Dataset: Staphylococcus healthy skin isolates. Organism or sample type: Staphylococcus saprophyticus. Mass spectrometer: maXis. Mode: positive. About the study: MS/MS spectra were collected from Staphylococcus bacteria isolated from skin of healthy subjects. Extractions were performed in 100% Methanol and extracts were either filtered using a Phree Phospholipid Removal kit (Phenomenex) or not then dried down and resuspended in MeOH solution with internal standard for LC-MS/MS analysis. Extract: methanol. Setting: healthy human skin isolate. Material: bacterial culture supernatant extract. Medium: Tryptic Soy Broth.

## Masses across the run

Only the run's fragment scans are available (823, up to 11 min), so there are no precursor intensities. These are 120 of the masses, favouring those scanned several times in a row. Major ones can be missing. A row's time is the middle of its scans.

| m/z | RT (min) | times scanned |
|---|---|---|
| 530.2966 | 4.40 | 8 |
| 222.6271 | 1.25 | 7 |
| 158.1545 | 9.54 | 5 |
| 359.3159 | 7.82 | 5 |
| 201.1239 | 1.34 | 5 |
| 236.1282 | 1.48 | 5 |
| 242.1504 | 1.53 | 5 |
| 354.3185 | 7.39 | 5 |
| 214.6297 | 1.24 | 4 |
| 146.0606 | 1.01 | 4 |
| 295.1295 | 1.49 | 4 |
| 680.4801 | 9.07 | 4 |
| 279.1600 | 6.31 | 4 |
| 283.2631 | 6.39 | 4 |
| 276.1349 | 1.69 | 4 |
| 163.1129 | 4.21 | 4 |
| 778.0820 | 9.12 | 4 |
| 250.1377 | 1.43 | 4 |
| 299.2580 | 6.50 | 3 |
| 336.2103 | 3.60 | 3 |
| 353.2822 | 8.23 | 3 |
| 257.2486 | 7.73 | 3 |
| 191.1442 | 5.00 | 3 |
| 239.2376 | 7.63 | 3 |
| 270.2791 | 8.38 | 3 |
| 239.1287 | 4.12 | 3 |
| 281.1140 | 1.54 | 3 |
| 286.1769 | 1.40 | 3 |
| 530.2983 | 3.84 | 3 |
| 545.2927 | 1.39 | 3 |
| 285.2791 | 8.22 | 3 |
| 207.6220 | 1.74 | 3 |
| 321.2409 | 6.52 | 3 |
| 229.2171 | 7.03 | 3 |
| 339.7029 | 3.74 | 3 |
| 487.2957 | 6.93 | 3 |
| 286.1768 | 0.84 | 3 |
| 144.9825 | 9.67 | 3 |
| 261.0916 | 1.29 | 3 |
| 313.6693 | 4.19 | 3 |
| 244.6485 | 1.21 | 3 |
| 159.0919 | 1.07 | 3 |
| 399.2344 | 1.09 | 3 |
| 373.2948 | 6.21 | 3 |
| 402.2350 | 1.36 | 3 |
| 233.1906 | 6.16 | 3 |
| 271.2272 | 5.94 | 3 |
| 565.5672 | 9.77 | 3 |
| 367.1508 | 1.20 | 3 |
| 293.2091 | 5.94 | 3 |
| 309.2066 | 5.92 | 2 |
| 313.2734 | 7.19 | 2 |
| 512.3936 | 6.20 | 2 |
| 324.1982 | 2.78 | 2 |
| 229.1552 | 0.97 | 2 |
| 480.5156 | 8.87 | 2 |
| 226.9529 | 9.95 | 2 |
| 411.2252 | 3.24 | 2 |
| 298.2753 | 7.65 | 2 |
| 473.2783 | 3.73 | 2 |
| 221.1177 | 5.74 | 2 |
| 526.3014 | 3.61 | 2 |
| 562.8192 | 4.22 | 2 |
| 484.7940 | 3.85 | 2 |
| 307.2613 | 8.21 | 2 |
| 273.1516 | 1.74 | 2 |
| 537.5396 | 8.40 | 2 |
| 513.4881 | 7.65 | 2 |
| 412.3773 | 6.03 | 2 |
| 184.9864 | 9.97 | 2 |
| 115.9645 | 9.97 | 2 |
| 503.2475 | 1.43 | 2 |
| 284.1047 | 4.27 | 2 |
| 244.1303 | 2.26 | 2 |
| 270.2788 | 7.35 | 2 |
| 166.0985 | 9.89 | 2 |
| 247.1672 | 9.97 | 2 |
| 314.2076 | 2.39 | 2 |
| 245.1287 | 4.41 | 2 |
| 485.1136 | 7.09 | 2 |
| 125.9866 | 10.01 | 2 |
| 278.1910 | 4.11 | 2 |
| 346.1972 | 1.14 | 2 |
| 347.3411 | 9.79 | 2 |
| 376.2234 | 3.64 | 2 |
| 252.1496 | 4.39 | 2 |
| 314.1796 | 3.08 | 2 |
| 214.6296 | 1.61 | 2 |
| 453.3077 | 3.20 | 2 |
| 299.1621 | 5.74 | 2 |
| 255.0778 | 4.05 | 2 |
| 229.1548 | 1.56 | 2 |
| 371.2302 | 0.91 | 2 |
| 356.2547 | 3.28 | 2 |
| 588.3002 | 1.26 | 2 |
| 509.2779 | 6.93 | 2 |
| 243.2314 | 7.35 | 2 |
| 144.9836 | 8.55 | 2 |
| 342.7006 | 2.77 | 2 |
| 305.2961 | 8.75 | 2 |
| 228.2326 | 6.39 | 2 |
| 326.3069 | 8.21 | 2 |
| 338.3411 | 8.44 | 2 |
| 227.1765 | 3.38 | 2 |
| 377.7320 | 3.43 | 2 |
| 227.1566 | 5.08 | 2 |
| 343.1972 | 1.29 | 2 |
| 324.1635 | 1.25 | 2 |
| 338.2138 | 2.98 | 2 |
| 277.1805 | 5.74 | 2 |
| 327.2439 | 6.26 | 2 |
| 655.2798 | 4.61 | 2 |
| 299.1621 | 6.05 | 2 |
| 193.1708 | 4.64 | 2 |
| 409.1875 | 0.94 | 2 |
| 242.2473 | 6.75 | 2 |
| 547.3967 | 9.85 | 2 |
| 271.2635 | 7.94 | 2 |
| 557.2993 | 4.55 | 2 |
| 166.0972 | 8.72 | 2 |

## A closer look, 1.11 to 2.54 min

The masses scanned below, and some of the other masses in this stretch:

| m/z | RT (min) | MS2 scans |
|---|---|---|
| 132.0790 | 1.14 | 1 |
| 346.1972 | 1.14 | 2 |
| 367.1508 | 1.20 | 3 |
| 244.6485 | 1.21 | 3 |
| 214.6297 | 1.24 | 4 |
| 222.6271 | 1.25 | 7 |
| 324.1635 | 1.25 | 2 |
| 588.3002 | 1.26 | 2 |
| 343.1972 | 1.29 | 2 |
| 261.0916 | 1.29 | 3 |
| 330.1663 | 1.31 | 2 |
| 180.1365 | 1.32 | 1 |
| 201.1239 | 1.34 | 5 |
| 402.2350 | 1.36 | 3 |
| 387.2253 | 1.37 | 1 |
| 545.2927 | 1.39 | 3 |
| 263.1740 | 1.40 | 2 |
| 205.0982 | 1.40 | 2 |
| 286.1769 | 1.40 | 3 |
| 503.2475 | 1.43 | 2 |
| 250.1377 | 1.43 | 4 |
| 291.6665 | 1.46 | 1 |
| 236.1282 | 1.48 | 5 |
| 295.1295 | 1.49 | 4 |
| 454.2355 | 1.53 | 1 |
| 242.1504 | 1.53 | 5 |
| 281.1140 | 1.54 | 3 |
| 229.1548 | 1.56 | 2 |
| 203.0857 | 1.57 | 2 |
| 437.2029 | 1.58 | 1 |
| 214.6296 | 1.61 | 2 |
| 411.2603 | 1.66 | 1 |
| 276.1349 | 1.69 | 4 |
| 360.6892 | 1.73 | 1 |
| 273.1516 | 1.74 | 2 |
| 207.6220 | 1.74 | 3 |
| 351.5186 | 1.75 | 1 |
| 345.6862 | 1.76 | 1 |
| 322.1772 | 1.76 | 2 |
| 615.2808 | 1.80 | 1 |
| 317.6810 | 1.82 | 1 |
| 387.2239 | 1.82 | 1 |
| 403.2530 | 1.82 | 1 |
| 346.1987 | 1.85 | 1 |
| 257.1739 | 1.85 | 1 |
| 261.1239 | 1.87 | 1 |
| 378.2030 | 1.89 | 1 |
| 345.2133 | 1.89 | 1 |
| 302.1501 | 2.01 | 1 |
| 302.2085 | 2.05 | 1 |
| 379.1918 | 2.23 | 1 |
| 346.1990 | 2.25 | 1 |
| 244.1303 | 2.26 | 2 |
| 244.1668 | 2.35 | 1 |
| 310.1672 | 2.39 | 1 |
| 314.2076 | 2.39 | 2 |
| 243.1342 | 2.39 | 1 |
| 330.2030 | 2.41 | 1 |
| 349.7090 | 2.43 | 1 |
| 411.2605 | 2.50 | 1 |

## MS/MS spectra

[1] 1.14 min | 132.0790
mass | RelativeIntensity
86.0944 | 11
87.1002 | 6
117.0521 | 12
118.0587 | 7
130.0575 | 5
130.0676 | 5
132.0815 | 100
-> Composition C9H10N+; not identified further. A better scan would help confirm this.

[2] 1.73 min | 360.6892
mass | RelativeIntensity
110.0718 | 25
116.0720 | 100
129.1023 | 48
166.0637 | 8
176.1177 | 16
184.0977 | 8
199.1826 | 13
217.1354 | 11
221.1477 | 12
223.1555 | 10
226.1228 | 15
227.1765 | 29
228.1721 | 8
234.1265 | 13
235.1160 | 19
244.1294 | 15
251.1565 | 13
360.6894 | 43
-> Small ions: 116.0720 C5H10NO2+.

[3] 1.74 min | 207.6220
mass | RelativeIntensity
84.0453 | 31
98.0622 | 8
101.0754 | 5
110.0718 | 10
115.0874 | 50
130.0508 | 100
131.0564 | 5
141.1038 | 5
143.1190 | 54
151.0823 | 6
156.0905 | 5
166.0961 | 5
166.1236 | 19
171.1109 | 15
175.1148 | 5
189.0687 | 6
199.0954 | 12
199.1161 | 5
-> Unknown.

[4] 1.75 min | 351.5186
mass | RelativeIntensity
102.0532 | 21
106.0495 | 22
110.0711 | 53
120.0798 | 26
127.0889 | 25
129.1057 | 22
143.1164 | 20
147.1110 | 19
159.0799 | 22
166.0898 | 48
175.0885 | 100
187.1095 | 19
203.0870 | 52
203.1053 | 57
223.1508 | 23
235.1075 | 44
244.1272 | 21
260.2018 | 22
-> Small ions: 147.1110 C6H15N2O2+, 106.0495 C3H8NO3+, 102.0532 C4H8NO2+.

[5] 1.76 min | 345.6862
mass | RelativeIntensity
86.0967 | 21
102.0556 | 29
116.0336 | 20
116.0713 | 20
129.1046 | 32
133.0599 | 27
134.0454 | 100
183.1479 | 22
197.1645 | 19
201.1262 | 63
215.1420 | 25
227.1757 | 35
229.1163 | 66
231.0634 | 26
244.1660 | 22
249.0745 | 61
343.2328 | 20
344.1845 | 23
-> Small ions: 116.0713 C5H10NO2+, 116.0336 C4H6NO3+, 102.0556 C4H8NO2+, 86.0967 C5H12N+. Commonly read as 86.0967 (leucine or isoleucine immonium), though other structures fit.

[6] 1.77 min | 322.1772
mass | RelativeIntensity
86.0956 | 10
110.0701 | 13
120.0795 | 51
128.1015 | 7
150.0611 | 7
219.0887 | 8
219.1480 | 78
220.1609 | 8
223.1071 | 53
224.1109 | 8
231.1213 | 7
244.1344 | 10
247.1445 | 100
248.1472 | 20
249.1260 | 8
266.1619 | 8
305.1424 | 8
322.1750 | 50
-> [M+H]+ of C16H23N3O4; a weak lead is Val-Phe-Gly, CC(C)C(N)C(=O)NC(Cc1ccccc1)C(=O)NCC(=O)O or something close to it. A better scan would help confirm this. Confidence 0.60.
Peak formulas, by exact mass: m/z 322.1750 C16H24N3O4+ (precursor); m/z 247.1445 C14H19N2O2+ (loss of C2H5NO2); m/z 244.1344 C15H18NO2+ (loss of CH6N2O2); m/z 223.1071 C11H15N2O3+ (loss of C5H9NO); m/z 219.1480 C13H19N2O+ (loss of C3H5NO3); m/z 120.0795 C8H10N+; m/z 110.0701 C5H8N3+; m/z 86.0956 C5H12N+

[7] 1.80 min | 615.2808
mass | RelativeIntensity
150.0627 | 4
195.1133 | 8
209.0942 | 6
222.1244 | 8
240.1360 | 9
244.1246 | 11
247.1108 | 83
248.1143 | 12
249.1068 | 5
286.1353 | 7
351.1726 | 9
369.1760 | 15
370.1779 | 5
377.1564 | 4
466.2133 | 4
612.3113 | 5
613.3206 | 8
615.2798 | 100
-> C26H43N6O9S+; most likely C26H42N6O9S as [M+H]+. No structure assigned. Confidence 0.89. Class: Polypeptides.
Peak formulas, by exact mass: m/z 615.2798 C26H43N6O9S+ (precursor); m/z 195.1133 C10H15N2O2+
Candidates for C26H42N6O9S [M+H]+, with the chance of each: CSCCC(NC(=O)C1CCCN1C(=O)C(CCC(=O)O)NC(=O)C(CCCCN)NC(=O)C1CCC(=O)N1)C(=O)O (in silico): 21%; other: 79%

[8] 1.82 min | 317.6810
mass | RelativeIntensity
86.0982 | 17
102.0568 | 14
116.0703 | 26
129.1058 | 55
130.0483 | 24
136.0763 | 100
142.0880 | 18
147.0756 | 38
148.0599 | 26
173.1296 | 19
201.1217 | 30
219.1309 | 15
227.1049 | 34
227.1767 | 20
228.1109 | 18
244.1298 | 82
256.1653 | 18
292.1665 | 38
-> Small ions: 116.0703 C5H10NO2+, 86.0982 C5H12N+. Commonly read as 86.0982 (leucine or isoleucine immonium), though other structures fit.

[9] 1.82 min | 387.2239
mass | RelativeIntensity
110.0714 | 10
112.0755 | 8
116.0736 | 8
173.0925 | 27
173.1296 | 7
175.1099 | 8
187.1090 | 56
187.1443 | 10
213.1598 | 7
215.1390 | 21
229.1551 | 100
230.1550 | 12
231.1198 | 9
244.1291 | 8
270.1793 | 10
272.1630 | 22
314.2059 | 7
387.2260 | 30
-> C17H31N4O6+; most likely C17H30N4O6 as [M+H]+. No structure assigned. Confidence 0.83.
Peak formulas, by exact mass: m/z 387.2260 C17H31N4O6+ (precursor); m/z 314.2059 C15H28N3O4+ (loss of C2H3NO2); m/z 270.1793 C13H24N3O3+ (loss of C4H7NO3); m/z 244.1291 C10H18N3O4+ (loss of C7H13NO2); m/z 231.1198 C11H19O5+ (loss of C6H12N4O); m/z 230.1550 C15H20NO+; m/z 229.1551 C11H21N2O3+ (loss of C6H10N2O3); m/z 215.1390 C10H19N2O3+ (loss of C7H12N2O3); m/z 213.1598 C11H21N2O2+ (loss of C6H10N2O4); m/z 187.1443 C9H19N2O2+; m/z 187.1090 C8H15N2O3+; m/z 173.1296 C8H17N2O2+; m/z 173.0925 C7H13N2O3+; m/z 112.0755 C6H10NO+; m/z 110.0714 C5H8N3+

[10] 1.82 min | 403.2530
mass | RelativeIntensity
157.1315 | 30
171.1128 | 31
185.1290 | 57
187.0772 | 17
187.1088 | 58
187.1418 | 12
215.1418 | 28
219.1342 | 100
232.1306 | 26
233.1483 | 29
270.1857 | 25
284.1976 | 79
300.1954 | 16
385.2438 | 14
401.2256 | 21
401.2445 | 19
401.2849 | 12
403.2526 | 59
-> C18H35N4O6+; most likely C18H34N4O6 as [M+H]+. No structure assigned. Confidence 0.92. Class: Polypeptides.
Peak formulas, by exact mass: m/z 403.2526 C18H35N4O6+ (precursor); m/z 385.2438 C18H33N4O5+ (loss of H2O); m/z 284.1976 C14H26N3O3+ (loss of C4H9NO3); m/z 233.1483 C10H21N2O4+ (loss of C8H14N2O2); m/z 232.1306 C9H18N3O4+ (loss of C9H17NO2); m/z 219.1342 C9H19N2O4+ (loss of C9H16N2O2); m/z 215.1418 C15H19O+; m/z 187.1418 C9H19N2O2+; m/z 187.1088 C8H15N2O3+; m/z 187.0772 C12H11O2+; m/z 185.1290 C9H17N2O2+; m/z 171.1128 C8H15N2O2+; m/z 157.1315 C8H17N2O+

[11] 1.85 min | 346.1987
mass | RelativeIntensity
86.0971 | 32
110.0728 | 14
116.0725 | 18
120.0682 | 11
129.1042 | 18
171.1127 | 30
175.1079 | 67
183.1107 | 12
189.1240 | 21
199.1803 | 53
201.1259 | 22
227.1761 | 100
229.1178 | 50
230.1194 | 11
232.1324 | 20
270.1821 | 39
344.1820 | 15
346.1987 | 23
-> Ion formula probably C15H28N3O6+. This spectrum alone may not be enough to confirm it. Confidence 0.59.
Peak formulas, by exact mass: m/z 346.1987 C15H28N3O6+ (precursor); m/z 270.1821 C13H24N3O3+ (loss of C2H4O3); m/z 232.1324 C14H18NO2+; m/z 229.1178 C10H17N2O4+ (loss of C5H11NO2); m/z 227.1761 C12H23N2O2+ (loss of C3H5NO4); m/z 201.1259 C14H17O+; m/z 199.1803 C11H23N2O+ (loss of C4H5NO5); m/z 189.1240 C8H17N2O3+ (loss of C7H11NO3); m/z 183.1107 C9H15N2O2+ (loss of C6H13NO4); m/z 175.1079 C7H15N2O3+ (loss of C8H13NO3); m/z 171.1127 C8H15N2O2+ (loss of C7H13NO4); m/z 86.0971 C5H12N+
Candidates for C15H27N3O6 [M+H]+, with the chance of each: Leu-Val-Asp, CC(C)CC(N)C(=O)NC(C(=O)NC(CC(=O)O)C(=O)O)C(C)C: 21%; Ile-Val-Asp, CCC(C)C(N)C(=O)NC(C(=O)NC(CC(=O)O)C(=O)O)C(C)C: 5%; other: 74%

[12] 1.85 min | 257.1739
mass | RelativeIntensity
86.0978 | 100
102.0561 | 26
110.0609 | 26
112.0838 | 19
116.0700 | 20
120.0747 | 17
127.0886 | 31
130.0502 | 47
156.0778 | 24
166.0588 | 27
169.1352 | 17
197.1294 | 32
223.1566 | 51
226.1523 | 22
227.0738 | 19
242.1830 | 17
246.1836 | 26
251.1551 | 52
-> Small ions: 86.0978 C5H12N+. Commonly read as 86.0978 (leucine or isoleucine immonium), though other structures fit.

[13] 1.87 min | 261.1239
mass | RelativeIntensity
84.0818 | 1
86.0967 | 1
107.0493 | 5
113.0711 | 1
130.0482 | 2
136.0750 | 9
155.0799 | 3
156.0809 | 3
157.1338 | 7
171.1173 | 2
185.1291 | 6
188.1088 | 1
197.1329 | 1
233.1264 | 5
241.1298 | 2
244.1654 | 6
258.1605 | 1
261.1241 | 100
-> [M+H]+ of C14H16N2O3; a weak lead is cyclo(tyrosyl-prolyl), O=C1NC(Cc2ccc(O)cc2)C(=O)N2CCCC12 or something close to it. Confidence 0.58.
Peak formulas, by exact mass: m/z 261.1241 C14H17N2O3+ (precursor); m/z 233.1264 C13H17N2O2+ (loss of CO); m/z 188.1088 C12H14NO+ (loss of C2H3NO2); m/z 171.1173 C13H15+ (loss of CH2N2O3); m/z 156.0809 C11H10N+ (loss of C3H7NO3); m/z 155.0799 C7H11N2O2+ (loss of C7H6O); m/z 136.0750 C8H10NO+ (loss of C6H7NO2); m/z 130.0482 C5H8NO3+ (loss of C9H9N); m/z 113.0711 C5H9N2O+ (loss of C9H8O2); m/z 107.0493 C7H7O+ (loss of C7H10N2O2); m/z 86.0967 C5H12N+ (loss of C9H5NO3); m/z 84.0818 C5H10N+ (loss of C9H7NO3)

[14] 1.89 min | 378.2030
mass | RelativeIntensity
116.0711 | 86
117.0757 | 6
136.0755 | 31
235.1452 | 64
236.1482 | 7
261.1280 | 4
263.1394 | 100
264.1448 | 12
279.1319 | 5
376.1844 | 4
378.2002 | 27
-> [M+H]+ of C19H27N3O5; a weak lead is Val-Tyr-Pro, CC(C)C(N)C(=O)NC(Cc1ccc(O)cc1)C(=O)N1CCCC1C(=O)O or something close to it. Confidence 0.50.
Peak formulas, by exact mass: m/z 378.2002 C19H28N3O5+ (precursor); m/z 279.1319 C14H19N2O4+ (loss of C5H9NO); m/z 263.1394 C14H19N2O3+ (loss of C5H9NO2); m/z 136.0755 C8H10NO+; m/z 116.0711 C5H10NO2+
Candidates for C19H27N3O5 [M+H]+, with the chance of each: Val-Tyr-Pro, CC(C)C(N)C(=O)NC(Cc1ccc(O)cc1)C(=O)N1CCCC1C(=O)O: 13%; Tyr-Val-Pro, CC(C)C(NC(=O)C(N)Cc1ccc(O)cc1)C(=O)N1CCCC1C(=O)O: 4%; other: 83%

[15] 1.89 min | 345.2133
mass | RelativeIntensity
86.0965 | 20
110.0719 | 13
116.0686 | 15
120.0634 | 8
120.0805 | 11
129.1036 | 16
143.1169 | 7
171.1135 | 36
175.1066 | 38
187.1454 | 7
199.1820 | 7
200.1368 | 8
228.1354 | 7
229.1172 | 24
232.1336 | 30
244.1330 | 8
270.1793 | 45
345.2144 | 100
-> Neutral losses: C2H5NO2 to 270.1793. Small ions: 129.1036 C6H13N2O+, 116.0686 C5H10NO2+, 86.0965 C5H12N+. Commonly read as 86.0965 (leucine or isoleucine immonium), though other structures fit. Tentative formulas, best first: C15H29N4O5+ 0.47.

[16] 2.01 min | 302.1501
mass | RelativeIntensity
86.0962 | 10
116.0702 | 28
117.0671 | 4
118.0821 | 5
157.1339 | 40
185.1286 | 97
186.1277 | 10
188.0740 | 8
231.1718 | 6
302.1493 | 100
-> Small ions: 116.0702 C5H10NO2+, 86.0962 C5H12N+. Tentative formulas, best first: C16H20N3O3+ 0.48.

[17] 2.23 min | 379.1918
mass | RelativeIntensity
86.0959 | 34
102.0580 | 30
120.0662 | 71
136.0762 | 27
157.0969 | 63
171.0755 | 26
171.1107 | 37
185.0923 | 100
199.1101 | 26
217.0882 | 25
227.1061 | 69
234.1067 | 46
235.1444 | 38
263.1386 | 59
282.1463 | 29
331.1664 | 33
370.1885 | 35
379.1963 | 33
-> Ion formula probably C16H28N4NaO5+. This ion alone may not settle the call. Confidence 0.66.
Peak formulas, by exact mass: m/z 379.1963 C16H28N4NaO5+ (precursor); m/z 282.1463 C13H20N3O4+ (loss of C3H8NNaO); m/z 235.1444 C13H19N2O2+ (loss of C3H9N2NaO3); m/z 217.0882 C5H14N4NaO4+ (loss of C11H14O); m/z 136.0762 C8H10NO+; m/z 120.0662 C4H10NO3+; m/z 86.0959 C5H12N+

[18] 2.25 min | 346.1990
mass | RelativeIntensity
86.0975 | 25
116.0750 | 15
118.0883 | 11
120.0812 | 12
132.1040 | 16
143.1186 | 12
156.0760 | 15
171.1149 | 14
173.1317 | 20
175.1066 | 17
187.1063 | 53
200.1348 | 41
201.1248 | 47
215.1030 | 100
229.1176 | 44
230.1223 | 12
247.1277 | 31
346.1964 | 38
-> C15H28N3O6+; most likely C15H27N3O6 as [M+H]+. No structure assigned. A better scan would help confirm this. Confidence 0.89.
Peak formulas, by exact mass: m/z 346.1964 C15H28N3O6+ (precursor); m/z 247.1277 C10H19N2O5+ (loss of C5H9NO); m/z 229.1176 C10H17N2O4+ (loss of C5H11NO2); m/z 215.1030 C9H15N2O4+ (loss of C6H13NO2); m/z 187.1063 C8H15N2O3+ (loss of C7H13NO3); m/z 175.1066 C7H15N2O3+ (loss of C8H13NO3); m/z 173.1317 C13H17+; m/z 171.1149 C13H15+; m/z 156.0760 C6H10N3O2+ (loss of C9H18O4); m/z 143.1186 C7H15N2O+; m/z 120.0812 C8H10N+; m/z 86.0975 C5H12N+
Candidates for C15H27N3O6 [M+H]+, with the chance of each: Val-Asp-Leu, CC(C)CC(NC(=O)C(CC(=O)O)NC(=O)C(N)C(C)C)C(=O)O: 6%; Val-Asp-Ile, CCC(C)C(NC(=O)C(CC(=O)O)NC(=O)C(N)C(C)C)C(=O)O: 5%; Asp-Val-Leu, CC(C)CC(NC(=O)C(NC(=O)C(N)CC(=O)O)C(C)C)C(=O)O: 3%; other: 86%

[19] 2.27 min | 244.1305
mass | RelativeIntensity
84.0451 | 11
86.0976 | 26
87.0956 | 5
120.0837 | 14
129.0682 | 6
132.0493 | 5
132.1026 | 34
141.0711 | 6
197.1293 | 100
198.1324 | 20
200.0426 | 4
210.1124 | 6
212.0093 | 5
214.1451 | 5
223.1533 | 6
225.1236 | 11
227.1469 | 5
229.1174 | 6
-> Ion formula probably C10H18N3O4+. A better scan would help confirm this.

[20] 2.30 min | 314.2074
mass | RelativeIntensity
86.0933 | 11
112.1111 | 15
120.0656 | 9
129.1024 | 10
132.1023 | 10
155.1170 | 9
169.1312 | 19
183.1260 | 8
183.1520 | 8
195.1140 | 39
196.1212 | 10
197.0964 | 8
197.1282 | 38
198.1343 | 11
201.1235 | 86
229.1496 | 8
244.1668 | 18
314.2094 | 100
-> Ion formula probably C15H28N3O4+. Confidence 0.85. Class: Carboxylic acids and derivatives. A better scan would help confirm this.
Peak formulas, by exact mass: m/z 314.2094 C15H28N3O4+ (precursor); m/z 244.1668 C11H22N3O3+ (loss of C4H6O); m/z 201.1235 C9H17N2O3+ (loss of C6H11NO); m/z 197.1282 C10H17N2O2+ (loss of C5H11NO2); m/z 195.1140 C10H15N2O2+ (loss of C5H13NO2); m/z 155.1170 C8H15N2O+ (loss of C7H13NO3); m/z 132.1023 C6H14NO2+ (loss of C9H14N2O2); m/z 129.1024 C6H13N2O+ (loss of C9H15NO3); m/z 120.0656 C4H10NO3+ (loss of C11H18N2O); m/z 112.1111 C7H14N+

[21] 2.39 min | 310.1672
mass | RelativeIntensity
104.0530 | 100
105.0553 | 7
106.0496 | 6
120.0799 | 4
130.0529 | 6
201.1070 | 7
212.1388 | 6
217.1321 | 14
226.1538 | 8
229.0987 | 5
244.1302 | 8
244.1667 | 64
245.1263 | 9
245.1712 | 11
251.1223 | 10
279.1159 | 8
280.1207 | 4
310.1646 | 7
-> Tentative formulas, best first: C13H28NO5S+ 0.11.

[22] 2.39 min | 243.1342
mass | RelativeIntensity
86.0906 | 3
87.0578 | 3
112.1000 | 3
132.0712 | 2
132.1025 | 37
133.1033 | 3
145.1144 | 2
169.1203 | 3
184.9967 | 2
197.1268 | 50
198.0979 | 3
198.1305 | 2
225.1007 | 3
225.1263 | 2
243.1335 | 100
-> C11H19N2O4+; most likely C11H18N2O4 as [M+H]+. No structure assigned. Confidence 0.85.
Peak formulas, by exact mass: m/z 243.1335 C11H19N2O4+ (precursor); m/z 197.1268 C10H17N2O2+ (loss of CH2O2); m/z 169.1203 C10H17O2+ (loss of CH2N2O2); m/z 132.1025 C6H14NO2+ (loss of C5H5NO2)
Candidates for C11H18N2O4 [M+H]+, with the chance of each: Pyroglutamylleucine, CC(C)CC(NC(=O)C1CCC(=O)N1)C(=O)O: 35%; 2-[(5-oxopyrrolidine-2-carbonyl)amino]hexanoic acid, CCCCC(NC(=O)C1CCC(=O)N1)C(=O)O: 6%; PyroglutamylIsoleucine, CCC(C)C(NC(=O)C1CCC(=O)N1)C(=O)O: 5%; other: 54%

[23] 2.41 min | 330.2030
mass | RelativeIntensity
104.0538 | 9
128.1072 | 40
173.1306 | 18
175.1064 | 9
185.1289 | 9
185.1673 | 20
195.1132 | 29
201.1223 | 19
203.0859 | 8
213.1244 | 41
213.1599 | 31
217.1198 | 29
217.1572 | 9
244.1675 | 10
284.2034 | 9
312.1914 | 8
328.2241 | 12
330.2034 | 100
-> Ion formula probably C15H28N3O5+. Confidence 0.62.
Peak formulas, by exact mass: m/z 330.2034 C15H28N3O5+ (precursor); m/z 312.1914 C15H26N3O4+ (loss of H2O); m/z 244.1675 C11H22N3O3+ (loss of C4H6O2); m/z 213.1599 C11H21N2O2+ (loss of C4H7NO3); m/z 213.1244 C10H17N2O3+ (loss of C5H11NO2); m/z 201.1223 C9H17N2O3+ (loss of C6H11NO2); m/z 195.1132 C10H15N2O2+ (loss of C5H13NO3); m/z 185.1289 C9H17N2O2+ (loss of C6H11NO3); m/z 175.1064 C7H15N2O3+ (loss of C8H13NO2); m/z 173.1306 C13H17+; m/z 128.1072 C7H14NO+

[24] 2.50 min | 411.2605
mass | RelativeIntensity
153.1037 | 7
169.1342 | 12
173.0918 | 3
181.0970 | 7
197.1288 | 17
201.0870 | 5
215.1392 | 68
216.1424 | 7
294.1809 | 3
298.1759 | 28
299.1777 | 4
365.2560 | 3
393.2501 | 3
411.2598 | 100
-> C20H35N4O5+; most likely C20H34N4O5 as [M+H]+. No structure assigned. Confidence 0.89.
Peak formulas, by exact mass: m/z 411.2598 C20H35N4O5+ (precursor); m/z 393.2501 C20H33N4O4+ (loss of H2O); m/z 365.2560 C19H33N4O3+ (loss of CH2O2); m/z 298.1759 C14H24N3O4+ (loss of C6H11NO); m/z 294.1809 C15H24N3O3+ (loss of C5H11NO2); m/z 215.1392 C10H19N2O3+ (loss of C10H16N2O2); m/z 201.0870 C8H13N2O4+; m/z 197.1288 C10H17N2O2+; m/z 181.0970 C9H13N2O2+; m/z 173.0918 C7H13N2O3+; m/z 169.1342 C9H17N2O+; m/z 153.1037 C8H13N2O+

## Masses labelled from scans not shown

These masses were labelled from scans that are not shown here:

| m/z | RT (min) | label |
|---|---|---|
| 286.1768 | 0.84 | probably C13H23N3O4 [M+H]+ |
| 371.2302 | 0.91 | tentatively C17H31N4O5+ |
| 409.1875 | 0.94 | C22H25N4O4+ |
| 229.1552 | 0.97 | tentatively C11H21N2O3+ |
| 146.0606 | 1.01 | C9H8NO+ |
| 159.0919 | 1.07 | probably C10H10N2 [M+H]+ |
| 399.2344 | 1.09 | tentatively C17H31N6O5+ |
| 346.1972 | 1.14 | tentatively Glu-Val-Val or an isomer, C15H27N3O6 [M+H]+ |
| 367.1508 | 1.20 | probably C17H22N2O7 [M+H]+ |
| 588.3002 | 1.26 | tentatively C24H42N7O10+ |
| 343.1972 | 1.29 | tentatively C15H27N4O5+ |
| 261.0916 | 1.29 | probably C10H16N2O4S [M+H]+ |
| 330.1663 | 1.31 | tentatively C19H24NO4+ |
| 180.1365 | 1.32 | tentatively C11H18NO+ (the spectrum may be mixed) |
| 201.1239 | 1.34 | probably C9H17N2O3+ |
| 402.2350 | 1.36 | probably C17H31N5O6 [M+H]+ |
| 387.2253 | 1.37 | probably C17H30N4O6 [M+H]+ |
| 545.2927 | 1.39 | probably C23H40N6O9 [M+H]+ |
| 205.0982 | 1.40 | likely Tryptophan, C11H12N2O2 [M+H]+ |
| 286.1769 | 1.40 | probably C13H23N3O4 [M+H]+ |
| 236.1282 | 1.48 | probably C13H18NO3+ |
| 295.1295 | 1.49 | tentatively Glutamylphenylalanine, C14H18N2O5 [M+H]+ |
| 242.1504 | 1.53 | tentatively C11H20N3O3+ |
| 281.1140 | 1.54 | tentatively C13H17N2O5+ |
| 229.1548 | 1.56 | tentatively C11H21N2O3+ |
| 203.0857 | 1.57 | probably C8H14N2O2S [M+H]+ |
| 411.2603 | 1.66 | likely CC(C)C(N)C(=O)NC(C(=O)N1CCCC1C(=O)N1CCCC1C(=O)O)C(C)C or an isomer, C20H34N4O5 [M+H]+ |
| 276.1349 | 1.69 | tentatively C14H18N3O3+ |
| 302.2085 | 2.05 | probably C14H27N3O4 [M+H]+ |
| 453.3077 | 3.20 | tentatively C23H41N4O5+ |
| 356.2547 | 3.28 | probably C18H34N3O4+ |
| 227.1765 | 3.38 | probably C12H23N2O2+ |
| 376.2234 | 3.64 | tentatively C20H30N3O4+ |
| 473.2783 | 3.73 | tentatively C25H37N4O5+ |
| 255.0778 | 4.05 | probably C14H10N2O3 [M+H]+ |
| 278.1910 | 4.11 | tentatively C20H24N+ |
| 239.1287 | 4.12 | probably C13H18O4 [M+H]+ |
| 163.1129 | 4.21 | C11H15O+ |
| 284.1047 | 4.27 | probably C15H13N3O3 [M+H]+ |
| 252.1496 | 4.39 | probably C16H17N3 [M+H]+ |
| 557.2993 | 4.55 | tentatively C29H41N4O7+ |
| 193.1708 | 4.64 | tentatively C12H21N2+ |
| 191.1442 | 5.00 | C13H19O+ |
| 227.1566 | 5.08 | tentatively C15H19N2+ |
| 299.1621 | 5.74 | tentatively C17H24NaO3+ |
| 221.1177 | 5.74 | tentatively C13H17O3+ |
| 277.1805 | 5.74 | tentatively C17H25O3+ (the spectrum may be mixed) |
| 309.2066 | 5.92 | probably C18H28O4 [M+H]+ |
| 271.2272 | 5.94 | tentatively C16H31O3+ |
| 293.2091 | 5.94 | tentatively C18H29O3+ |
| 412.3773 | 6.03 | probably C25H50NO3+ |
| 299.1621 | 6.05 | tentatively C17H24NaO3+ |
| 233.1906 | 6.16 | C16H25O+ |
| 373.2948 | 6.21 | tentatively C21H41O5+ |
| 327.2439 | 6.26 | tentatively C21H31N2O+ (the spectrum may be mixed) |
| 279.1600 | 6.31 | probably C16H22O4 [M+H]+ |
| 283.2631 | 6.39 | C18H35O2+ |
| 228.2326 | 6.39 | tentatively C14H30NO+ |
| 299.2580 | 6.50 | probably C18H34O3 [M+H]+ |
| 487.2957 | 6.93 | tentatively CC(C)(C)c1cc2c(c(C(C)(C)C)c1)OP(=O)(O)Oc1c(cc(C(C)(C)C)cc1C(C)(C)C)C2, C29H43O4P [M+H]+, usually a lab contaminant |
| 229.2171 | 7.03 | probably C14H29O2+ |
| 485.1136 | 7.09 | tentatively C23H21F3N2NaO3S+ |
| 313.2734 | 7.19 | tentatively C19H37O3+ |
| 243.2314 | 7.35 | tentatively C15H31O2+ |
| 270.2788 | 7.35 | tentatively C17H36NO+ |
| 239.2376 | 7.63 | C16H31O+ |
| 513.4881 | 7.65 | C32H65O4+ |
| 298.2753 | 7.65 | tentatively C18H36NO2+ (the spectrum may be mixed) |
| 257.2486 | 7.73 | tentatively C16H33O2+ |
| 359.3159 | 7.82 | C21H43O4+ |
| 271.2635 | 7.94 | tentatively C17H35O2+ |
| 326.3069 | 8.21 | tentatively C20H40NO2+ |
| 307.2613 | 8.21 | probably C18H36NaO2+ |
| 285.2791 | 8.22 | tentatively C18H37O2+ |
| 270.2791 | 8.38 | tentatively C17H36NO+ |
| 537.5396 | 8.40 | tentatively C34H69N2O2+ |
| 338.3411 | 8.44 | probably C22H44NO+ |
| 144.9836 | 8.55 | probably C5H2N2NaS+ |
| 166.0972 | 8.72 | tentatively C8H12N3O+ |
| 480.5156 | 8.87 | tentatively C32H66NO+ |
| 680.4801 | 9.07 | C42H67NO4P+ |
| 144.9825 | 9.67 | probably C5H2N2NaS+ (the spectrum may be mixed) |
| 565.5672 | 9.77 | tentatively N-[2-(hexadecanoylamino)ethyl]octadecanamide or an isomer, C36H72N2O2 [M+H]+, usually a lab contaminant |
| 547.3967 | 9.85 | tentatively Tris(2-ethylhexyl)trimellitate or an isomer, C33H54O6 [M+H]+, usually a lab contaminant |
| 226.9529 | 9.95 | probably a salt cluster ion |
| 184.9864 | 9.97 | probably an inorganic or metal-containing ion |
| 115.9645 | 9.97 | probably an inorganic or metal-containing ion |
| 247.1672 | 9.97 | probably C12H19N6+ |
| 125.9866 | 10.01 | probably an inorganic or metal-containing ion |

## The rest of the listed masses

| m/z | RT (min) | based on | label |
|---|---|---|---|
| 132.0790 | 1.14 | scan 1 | probably C9H10N+ |
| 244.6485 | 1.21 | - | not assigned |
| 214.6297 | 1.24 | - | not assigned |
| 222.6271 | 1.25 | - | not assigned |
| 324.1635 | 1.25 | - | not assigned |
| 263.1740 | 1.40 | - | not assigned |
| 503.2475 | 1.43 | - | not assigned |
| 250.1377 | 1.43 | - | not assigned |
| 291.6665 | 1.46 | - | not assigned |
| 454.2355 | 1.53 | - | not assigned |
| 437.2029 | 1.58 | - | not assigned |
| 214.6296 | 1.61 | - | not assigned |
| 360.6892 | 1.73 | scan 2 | not assigned |
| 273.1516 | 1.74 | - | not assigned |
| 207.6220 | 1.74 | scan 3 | not assigned |
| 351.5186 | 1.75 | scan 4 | not assigned |
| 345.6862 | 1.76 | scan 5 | not assigned |
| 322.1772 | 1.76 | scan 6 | tentatively Val-Phe-Gly or an isomer, C16H23N3O4 [M+H]+ |
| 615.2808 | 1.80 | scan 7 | probably C26H42N6O9S [M+H]+ |
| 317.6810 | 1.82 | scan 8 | not assigned |
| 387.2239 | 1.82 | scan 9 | probably C17H30N4O6 [M+H]+ |
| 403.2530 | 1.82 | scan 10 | probably C18H34N4O6 [M+H]+ |
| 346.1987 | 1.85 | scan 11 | tentatively C15H28N3O6+ |
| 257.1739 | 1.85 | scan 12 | not assigned |
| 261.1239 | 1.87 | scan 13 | tentatively cyclo(tyrosyl-prolyl) or an isomer, C14H16N2O3 [M+H]+ |
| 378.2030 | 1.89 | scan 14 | tentatively Val-Tyr-Pro or an isomer, C19H27N3O5 [M+H]+ |
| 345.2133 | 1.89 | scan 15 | not assigned |
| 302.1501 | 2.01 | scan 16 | not assigned |
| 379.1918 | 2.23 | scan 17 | tentatively C16H28N4NaO5+ |
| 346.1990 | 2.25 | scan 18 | probably C15H27N3O6 [M+H]+ |
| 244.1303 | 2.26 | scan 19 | tentatively C10H18N3O4+ |
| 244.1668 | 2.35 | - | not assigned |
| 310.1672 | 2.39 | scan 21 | not assigned |
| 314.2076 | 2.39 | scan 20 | tentatively C15H28N3O4+ |
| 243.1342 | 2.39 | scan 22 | probably C11H18N2O4 [M+H]+ |
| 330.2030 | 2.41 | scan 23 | tentatively C15H28N3O5+ |
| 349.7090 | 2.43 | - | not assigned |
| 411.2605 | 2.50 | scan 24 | probably C20H34N4O5 [M+H]+ |
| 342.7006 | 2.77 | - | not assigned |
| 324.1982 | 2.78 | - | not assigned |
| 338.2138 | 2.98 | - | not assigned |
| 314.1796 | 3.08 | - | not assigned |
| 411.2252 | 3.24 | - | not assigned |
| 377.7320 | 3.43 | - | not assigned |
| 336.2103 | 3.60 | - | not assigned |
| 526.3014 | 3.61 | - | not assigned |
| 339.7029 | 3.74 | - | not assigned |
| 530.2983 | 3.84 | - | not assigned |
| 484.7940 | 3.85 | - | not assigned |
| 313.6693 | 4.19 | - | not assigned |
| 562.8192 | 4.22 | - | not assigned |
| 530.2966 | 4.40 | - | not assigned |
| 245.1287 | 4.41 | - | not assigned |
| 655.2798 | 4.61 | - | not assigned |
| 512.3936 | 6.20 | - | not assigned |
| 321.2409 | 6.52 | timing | probably [M+Na]+ of the molecule that gives 299.2580 (C18H34O3) |
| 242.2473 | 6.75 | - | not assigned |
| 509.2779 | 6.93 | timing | probably [M+Na]+ of the molecule that gives 487.2957 (C29H43O4P), usually a lab contaminant |
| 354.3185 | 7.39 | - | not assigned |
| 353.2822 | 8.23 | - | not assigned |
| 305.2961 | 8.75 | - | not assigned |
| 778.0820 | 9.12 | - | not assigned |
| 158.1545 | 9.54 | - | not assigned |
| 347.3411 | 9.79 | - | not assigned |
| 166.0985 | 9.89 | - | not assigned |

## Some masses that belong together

- At 6.50 min, 2 masses probably come from one molecule, C18H34O3: 299.2580 [M+H]+ and 321.2409 [M+Na]+.
- At 6.93 min, 2 masses probably come from one molecule, tentatively CC(C)(C)c1cc2c(c(C(C)(C)C)c1)OP(=O)(O)Oc1c(cc(C(C)(C)C)cc1C(C)(C)C)C2 (C29H43O4P), usually a lab contaminant: 487.2957 [M+H]+ and 509.2779 [M+Na]+.